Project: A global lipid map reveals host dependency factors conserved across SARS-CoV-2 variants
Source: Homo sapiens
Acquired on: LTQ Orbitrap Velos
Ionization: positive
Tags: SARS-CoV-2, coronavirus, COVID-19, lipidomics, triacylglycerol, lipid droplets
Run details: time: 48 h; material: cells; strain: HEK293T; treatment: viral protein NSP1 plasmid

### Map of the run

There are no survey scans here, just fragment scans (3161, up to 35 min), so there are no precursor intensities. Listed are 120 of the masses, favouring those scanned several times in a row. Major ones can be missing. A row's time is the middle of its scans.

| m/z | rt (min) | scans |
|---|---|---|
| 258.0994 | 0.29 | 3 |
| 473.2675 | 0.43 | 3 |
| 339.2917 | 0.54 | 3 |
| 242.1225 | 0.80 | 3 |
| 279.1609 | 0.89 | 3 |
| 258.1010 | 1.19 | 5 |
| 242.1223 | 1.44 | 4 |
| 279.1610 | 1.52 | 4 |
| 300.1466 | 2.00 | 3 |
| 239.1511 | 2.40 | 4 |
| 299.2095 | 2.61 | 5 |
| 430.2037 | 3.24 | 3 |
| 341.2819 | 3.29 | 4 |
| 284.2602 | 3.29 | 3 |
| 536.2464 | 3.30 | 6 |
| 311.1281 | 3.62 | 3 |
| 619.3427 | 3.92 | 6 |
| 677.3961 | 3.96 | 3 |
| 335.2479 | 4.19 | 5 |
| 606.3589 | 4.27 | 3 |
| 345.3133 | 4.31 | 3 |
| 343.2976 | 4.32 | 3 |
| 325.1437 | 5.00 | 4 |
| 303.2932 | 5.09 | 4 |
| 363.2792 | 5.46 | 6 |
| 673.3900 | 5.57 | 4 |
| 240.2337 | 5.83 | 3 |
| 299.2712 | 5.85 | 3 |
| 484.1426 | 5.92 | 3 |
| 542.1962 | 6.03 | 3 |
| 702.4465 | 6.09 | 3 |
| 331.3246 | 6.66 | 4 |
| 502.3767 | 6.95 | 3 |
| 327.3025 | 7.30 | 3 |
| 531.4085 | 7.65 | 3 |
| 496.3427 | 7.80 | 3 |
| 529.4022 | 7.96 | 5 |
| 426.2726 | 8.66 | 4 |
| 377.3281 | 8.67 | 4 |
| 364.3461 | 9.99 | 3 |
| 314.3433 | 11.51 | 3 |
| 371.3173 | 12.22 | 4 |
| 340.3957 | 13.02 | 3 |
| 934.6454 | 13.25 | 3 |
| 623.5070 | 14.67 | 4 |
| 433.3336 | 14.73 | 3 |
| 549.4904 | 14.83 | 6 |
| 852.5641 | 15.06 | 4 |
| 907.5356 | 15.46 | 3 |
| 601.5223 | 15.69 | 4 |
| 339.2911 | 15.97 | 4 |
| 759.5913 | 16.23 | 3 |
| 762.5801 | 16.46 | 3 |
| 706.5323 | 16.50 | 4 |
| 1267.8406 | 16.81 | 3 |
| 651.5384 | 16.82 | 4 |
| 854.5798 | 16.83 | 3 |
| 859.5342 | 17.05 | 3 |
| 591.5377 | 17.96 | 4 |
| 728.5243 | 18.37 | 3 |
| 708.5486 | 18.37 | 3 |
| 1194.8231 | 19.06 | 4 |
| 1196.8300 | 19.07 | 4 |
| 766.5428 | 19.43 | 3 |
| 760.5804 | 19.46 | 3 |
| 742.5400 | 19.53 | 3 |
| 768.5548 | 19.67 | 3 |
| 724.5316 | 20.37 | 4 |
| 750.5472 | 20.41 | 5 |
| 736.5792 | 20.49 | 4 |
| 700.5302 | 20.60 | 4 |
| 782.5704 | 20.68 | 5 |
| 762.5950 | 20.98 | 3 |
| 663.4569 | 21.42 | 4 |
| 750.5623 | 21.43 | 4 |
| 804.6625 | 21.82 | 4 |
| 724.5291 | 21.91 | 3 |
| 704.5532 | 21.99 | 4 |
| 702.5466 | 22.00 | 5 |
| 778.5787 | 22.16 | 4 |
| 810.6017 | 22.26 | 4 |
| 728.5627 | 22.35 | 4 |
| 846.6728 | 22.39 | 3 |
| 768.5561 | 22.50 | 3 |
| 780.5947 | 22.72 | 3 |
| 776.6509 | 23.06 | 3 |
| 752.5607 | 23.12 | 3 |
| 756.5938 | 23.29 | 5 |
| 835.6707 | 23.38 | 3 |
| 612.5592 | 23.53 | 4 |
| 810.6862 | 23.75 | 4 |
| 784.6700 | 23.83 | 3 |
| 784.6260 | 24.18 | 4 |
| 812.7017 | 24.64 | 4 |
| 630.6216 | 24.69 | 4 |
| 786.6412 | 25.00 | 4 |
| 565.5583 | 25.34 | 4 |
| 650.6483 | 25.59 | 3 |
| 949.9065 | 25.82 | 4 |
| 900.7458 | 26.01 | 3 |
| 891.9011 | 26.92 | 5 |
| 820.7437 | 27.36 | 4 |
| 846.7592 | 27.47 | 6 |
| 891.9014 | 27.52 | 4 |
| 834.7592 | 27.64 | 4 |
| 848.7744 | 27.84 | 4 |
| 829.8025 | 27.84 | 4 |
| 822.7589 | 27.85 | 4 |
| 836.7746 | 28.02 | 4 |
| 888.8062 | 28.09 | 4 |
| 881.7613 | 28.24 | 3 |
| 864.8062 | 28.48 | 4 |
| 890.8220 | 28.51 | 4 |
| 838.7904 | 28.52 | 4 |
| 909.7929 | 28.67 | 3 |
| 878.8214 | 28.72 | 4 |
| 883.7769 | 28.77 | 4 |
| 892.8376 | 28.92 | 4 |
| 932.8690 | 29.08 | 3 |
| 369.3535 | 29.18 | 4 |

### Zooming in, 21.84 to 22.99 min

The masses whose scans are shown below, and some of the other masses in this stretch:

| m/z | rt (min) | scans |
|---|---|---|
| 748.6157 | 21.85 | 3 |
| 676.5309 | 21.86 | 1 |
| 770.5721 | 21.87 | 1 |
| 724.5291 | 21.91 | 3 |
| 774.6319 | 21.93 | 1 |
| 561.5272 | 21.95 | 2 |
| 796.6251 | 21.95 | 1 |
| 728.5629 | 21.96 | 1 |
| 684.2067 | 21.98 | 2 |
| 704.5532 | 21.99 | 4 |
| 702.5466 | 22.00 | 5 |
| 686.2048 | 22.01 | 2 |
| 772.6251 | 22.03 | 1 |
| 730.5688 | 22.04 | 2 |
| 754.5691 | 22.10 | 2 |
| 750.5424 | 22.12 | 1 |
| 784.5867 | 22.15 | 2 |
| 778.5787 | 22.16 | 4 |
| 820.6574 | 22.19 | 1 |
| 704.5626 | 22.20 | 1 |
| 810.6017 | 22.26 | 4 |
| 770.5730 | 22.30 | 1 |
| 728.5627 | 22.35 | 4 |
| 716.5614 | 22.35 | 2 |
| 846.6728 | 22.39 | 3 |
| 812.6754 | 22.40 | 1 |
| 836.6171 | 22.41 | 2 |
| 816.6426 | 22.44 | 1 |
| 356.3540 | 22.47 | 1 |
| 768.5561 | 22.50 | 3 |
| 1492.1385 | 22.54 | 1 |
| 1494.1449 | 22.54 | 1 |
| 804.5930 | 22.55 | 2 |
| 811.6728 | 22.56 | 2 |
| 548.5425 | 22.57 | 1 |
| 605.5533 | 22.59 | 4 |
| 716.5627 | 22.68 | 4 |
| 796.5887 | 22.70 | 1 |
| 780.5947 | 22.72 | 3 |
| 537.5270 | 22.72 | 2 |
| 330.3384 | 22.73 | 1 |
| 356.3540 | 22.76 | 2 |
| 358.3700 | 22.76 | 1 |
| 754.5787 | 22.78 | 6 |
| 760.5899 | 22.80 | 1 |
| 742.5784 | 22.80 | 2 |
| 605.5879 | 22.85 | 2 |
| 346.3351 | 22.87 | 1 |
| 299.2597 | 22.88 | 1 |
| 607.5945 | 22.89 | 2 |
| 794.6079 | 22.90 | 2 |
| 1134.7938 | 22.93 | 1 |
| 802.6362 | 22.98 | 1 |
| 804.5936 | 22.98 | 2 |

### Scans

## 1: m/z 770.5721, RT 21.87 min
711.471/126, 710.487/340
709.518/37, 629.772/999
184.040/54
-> Ion formula probably C43H81NO8P+. A better scan would help confirm this. Some main peaks are unassigned, so the spectrum may be mixed.

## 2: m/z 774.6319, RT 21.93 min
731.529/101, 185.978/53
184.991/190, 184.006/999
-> Ion formula probably C44H87NO7P+. The selected precursor is its M+2 isotope peak.

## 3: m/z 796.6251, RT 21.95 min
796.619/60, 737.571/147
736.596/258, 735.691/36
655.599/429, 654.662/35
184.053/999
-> Ion formula probably C46H87NO7P+. Estimated probability 0.61. Likely class: Glycerophospholipids.

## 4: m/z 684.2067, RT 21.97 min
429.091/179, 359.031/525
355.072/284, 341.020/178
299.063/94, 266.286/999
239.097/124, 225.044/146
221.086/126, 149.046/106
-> Likely siloxane background ion. Estimated probability 0.95.

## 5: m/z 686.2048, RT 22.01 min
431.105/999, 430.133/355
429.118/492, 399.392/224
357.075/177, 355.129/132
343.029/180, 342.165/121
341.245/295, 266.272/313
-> Likely siloxane background ion. A better scan would help confirm this. Estimated probability 0.93.

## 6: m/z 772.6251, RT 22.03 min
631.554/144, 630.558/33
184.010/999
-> Ion formula probably C44H87NO7P+. Some main peaks are unassigned, so the spectrum may be mixed.

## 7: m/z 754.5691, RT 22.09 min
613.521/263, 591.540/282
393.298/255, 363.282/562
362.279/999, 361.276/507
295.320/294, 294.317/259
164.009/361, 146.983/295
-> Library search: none. No formula scored well.

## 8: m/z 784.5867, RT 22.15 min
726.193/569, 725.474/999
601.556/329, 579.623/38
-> Ion formula probably C42H84NNaO8P+. A better scan would help confirm this. Some main peaks are unassigned, so the spectrum may be mixed.

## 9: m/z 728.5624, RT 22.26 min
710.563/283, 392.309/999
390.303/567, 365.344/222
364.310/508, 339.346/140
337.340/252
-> Ion formula probably C41H79NO7P+. Estimated probability 0.74.
Peak assignments: m/z 365.344 C24H45O2+ | m/z 390.303 C24H40NO3+

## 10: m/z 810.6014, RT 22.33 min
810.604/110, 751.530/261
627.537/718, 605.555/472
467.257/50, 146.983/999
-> Ion formula probably C44H86NNaO8P+. A better scan would help confirm this. Estimated probability 0.90.
Peak assignments: m/z 146.983 C2H5NaO4P+ | m/z 467.257 C23H41NaO6P+ | m/z 605.555 C39H73O4+ | m/z 751.530 C41H77NaO8P+ | m/z 810.604 precursor

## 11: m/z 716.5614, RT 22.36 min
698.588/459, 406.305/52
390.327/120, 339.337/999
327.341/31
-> Composition C40H79NO7P+; not identified further. A better scan would help confirm this. Some main peaks are unassigned, so the spectrum may be mixed.

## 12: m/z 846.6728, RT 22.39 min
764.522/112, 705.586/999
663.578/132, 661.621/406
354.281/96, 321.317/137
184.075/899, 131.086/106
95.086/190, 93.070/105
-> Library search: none. No formula scored well. By mass alone: 131.086 C10H11+, 95.086 C7H11+, 93.070 C7H9+.

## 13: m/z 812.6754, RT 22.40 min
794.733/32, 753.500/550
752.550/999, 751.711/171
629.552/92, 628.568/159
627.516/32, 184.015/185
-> Ion formula probably C47H92N2O6P+. The selected precursor is its M+1 isotope peak.

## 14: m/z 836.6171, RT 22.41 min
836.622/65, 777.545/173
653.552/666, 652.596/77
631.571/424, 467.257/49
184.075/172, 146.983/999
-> Ion formula probably C46H88NNaO8P+. A better scan would help confirm this. Estimated probability 0.74.
Peak assignments: m/z 146.983 C2H5NaO4P+ | m/z 467.257 C23H41NaO6P+ | m/z 631.571 C41H75O4+ | m/z 777.545 C43H79NaO8P+ | m/z 836.622 precursor

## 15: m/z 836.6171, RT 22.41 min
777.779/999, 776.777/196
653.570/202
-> Ion formula probably C46H88NNaO8P+. A better scan would help confirm this. Some main peaks are unassigned, so the spectrum may be mixed.

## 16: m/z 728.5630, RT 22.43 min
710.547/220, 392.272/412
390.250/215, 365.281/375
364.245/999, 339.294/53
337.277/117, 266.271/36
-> Ion formula probably C41H79NO7P+.

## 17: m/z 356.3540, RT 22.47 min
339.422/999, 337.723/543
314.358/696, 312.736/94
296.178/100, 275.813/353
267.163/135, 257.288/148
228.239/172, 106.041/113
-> Ion formula probably C22H46NO2+. Some main peaks are unassigned, so the spectrum may be mixed.

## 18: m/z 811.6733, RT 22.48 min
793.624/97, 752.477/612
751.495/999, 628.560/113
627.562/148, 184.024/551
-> Ion formula probably C47H92N2O6P+. A better scan would help confirm this. Some main peaks are unassigned, so the spectrum may be mixed.

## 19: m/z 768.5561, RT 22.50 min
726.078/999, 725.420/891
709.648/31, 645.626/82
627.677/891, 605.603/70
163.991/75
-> Composition C41H80NNaO8P+; not identified further. A better scan would help confirm this. Some main peaks are unassigned, so the spectrum may be mixed.

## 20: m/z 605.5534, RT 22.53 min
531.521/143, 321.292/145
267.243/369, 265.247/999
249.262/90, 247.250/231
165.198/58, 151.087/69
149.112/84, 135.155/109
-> Ion formula probably C39H73O4+. A better scan would help confirm this. Some main peaks are unassigned, so the spectrum may be mixed.

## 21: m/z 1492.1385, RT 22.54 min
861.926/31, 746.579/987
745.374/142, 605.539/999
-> Ion formula probably C82H161N2O16P2+. Another ion of the same compound would help confirm this. Some main peaks are unassigned, so the spectrum may be mixed.

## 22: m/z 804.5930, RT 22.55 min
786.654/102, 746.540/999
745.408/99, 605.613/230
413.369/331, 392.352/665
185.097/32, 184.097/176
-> Composition C47H83NO7P+; not identified further. A better scan would help confirm this.

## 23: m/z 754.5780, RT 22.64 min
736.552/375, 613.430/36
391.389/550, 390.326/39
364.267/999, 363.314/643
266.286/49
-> Ion formula probably C43H81NO7P+. A better scan would help confirm this.

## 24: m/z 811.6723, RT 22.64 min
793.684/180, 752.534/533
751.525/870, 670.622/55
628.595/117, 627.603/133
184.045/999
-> Ion formula probably C47H92N2O6P+. A better scan would help confirm this. Some main peaks are unassigned, so the spectrum may be mixed.

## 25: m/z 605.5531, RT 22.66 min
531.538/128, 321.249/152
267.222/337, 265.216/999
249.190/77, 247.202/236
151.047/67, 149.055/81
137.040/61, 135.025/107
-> Composition C39H73O4+; not identified further. A better scan would help confirm this.

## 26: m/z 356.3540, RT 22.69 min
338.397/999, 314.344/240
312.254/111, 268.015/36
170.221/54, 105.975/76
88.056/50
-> Composition C22H46NO2+; not identified further. Some main peaks are unassigned, so the spectrum may be mixed.

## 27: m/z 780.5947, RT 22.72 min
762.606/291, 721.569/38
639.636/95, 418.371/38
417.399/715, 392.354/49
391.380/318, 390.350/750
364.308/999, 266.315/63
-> Ion formula probably C45H83NO7P+. A better scan would help confirm this.

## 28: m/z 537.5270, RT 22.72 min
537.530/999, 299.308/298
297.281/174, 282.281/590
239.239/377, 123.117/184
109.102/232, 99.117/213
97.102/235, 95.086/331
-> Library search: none. No formula scored well. By mass alone: 123.117 C9H15+, 109.102 C8H13+, 99.117 C7H15+, 97.102 C7H13+, 95.086 C7H11+.

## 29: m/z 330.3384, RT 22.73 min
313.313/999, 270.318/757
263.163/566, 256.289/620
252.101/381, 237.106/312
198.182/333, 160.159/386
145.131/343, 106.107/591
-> Composition C20H44NO2+; not identified further. Some main peaks are unassigned, so the spectrum may be mixed.

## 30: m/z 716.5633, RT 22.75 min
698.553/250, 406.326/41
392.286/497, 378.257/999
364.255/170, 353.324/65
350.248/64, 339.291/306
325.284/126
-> Ion formula probably C40H79NO7P+. Estimated probability 0.71.
Peak assignments: m/z 339.291 C21H39O3+ | m/z 350.248 C17H37NO4P+ | m/z 698.553 C40H77NO6P+

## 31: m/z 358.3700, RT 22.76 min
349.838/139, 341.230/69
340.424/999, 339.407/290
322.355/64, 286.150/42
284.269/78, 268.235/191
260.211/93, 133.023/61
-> Ion formula probably C22H48NO2+. Some main peaks are unassigned, so the spectrum may be mixed.

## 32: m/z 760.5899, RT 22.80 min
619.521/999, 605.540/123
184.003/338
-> Ion formula probably C42H83NO8P+. Estimated probability 0.62.
Peak assignments: m/z 619.521 C38H69NO5+•

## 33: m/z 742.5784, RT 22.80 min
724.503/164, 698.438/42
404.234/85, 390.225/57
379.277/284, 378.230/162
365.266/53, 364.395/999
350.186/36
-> Ion formula probably C42H81NO7P+. Estimated probability 0.55.
Peak assignments: m/z 364.395 C25H50N+

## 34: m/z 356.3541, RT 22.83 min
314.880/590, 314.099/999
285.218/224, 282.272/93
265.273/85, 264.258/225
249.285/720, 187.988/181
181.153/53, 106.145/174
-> Ion formula probably C22H46NO2+. Some main peaks are unassigned, so the spectrum may be mixed.

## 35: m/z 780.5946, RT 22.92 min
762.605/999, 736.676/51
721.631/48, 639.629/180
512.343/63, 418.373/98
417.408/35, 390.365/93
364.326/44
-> Ion formula probably C45H83NO7P+. Some main peaks are unassigned, so the spectrum may be mixed.

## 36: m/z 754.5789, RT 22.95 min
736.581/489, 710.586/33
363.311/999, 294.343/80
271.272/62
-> Ion formula probably C43H81NO7P+. A better scan would help confirm this.

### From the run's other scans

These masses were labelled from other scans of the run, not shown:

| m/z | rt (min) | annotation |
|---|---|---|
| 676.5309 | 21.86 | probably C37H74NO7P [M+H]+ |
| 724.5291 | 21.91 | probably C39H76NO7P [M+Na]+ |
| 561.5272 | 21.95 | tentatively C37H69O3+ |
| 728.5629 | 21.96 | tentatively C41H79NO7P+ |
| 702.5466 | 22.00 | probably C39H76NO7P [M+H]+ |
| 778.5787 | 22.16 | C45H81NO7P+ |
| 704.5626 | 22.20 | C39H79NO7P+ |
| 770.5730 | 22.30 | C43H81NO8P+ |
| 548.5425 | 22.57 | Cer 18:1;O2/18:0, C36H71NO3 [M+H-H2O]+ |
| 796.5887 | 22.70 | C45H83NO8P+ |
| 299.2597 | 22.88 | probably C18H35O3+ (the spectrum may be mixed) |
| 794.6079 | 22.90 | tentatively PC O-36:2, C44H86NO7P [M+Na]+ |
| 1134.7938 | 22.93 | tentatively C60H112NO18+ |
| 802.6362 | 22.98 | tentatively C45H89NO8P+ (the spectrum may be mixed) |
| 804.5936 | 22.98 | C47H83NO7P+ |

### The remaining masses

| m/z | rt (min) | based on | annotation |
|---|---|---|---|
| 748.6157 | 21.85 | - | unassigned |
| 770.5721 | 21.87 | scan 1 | tentatively C43H81NO8P+ (the spectrum may be mixed) |
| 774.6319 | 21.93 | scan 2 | perhaps an isotope peak of C44H87NO7P+ |
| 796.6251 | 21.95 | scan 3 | tentatively C46H87NO7P+ |
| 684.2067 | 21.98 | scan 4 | probably a siloxane background ion |
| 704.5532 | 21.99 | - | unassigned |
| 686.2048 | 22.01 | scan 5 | probably a siloxane background ion |
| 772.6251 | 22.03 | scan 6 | tentatively C44H87NO7P+ (the spectrum may be mixed) |
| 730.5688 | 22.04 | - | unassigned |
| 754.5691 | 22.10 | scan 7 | unassigned |
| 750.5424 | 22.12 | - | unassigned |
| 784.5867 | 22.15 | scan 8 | tentatively C42H84NNaO8P+ (the spectrum may be mixed) |
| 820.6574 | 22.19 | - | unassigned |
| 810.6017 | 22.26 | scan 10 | tentatively C44H86NNaO8P+ |
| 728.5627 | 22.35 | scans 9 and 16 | tentatively C41H79NO7P+ |
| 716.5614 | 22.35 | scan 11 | probably C40H79NO7P+ (the spectrum may be mixed) |
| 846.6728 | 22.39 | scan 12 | unassigned |
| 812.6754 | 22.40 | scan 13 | perhaps an isotope peak of C47H92N2O6P+ |
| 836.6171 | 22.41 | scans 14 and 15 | tentatively C46H88NNaO8P+ |
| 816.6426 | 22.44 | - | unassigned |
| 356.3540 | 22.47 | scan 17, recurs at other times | tentatively C22H46NO2+ (the spectrum may be mixed) (perhaps background, or a peak's tail) |
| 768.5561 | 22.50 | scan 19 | probably C41H80NNaO8P+ (the spectrum may be mixed) |
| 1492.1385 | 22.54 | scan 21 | tentatively C82H161N2O16P2+ (the spectrum may be mixed) |
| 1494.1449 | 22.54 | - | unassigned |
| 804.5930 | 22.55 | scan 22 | probably C47H83NO7P+ |
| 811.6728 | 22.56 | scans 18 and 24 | tentatively C47H92N2O6P+ (the spectrum may be mixed) |
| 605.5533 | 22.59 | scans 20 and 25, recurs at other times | tentatively C39H73O4+ (the spectrum may be mixed) (perhaps background, or a peak's tail) |
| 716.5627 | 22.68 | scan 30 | tentatively C40H79NO7P+ |
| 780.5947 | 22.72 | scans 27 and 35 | tentatively C45H83NO7P+ |
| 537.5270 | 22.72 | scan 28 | unassigned |
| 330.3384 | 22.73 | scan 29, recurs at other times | probably C20H44NO2+ (the spectrum may be mixed) (perhaps background, or a peak's tail) |
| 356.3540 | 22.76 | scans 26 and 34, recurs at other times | probably C22H46NO2+ (the spectrum may be mixed) (perhaps background, or a peak's tail) |
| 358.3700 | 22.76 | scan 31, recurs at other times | tentatively C22H48NO2+ (the spectrum may be mixed) (perhaps background, or a peak's tail) |
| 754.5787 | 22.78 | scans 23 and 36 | tentatively C43H81NO7P+ |
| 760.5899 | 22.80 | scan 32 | tentatively C42H83NO8P+ |
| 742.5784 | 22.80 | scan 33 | tentatively C42H81NO7P+ |
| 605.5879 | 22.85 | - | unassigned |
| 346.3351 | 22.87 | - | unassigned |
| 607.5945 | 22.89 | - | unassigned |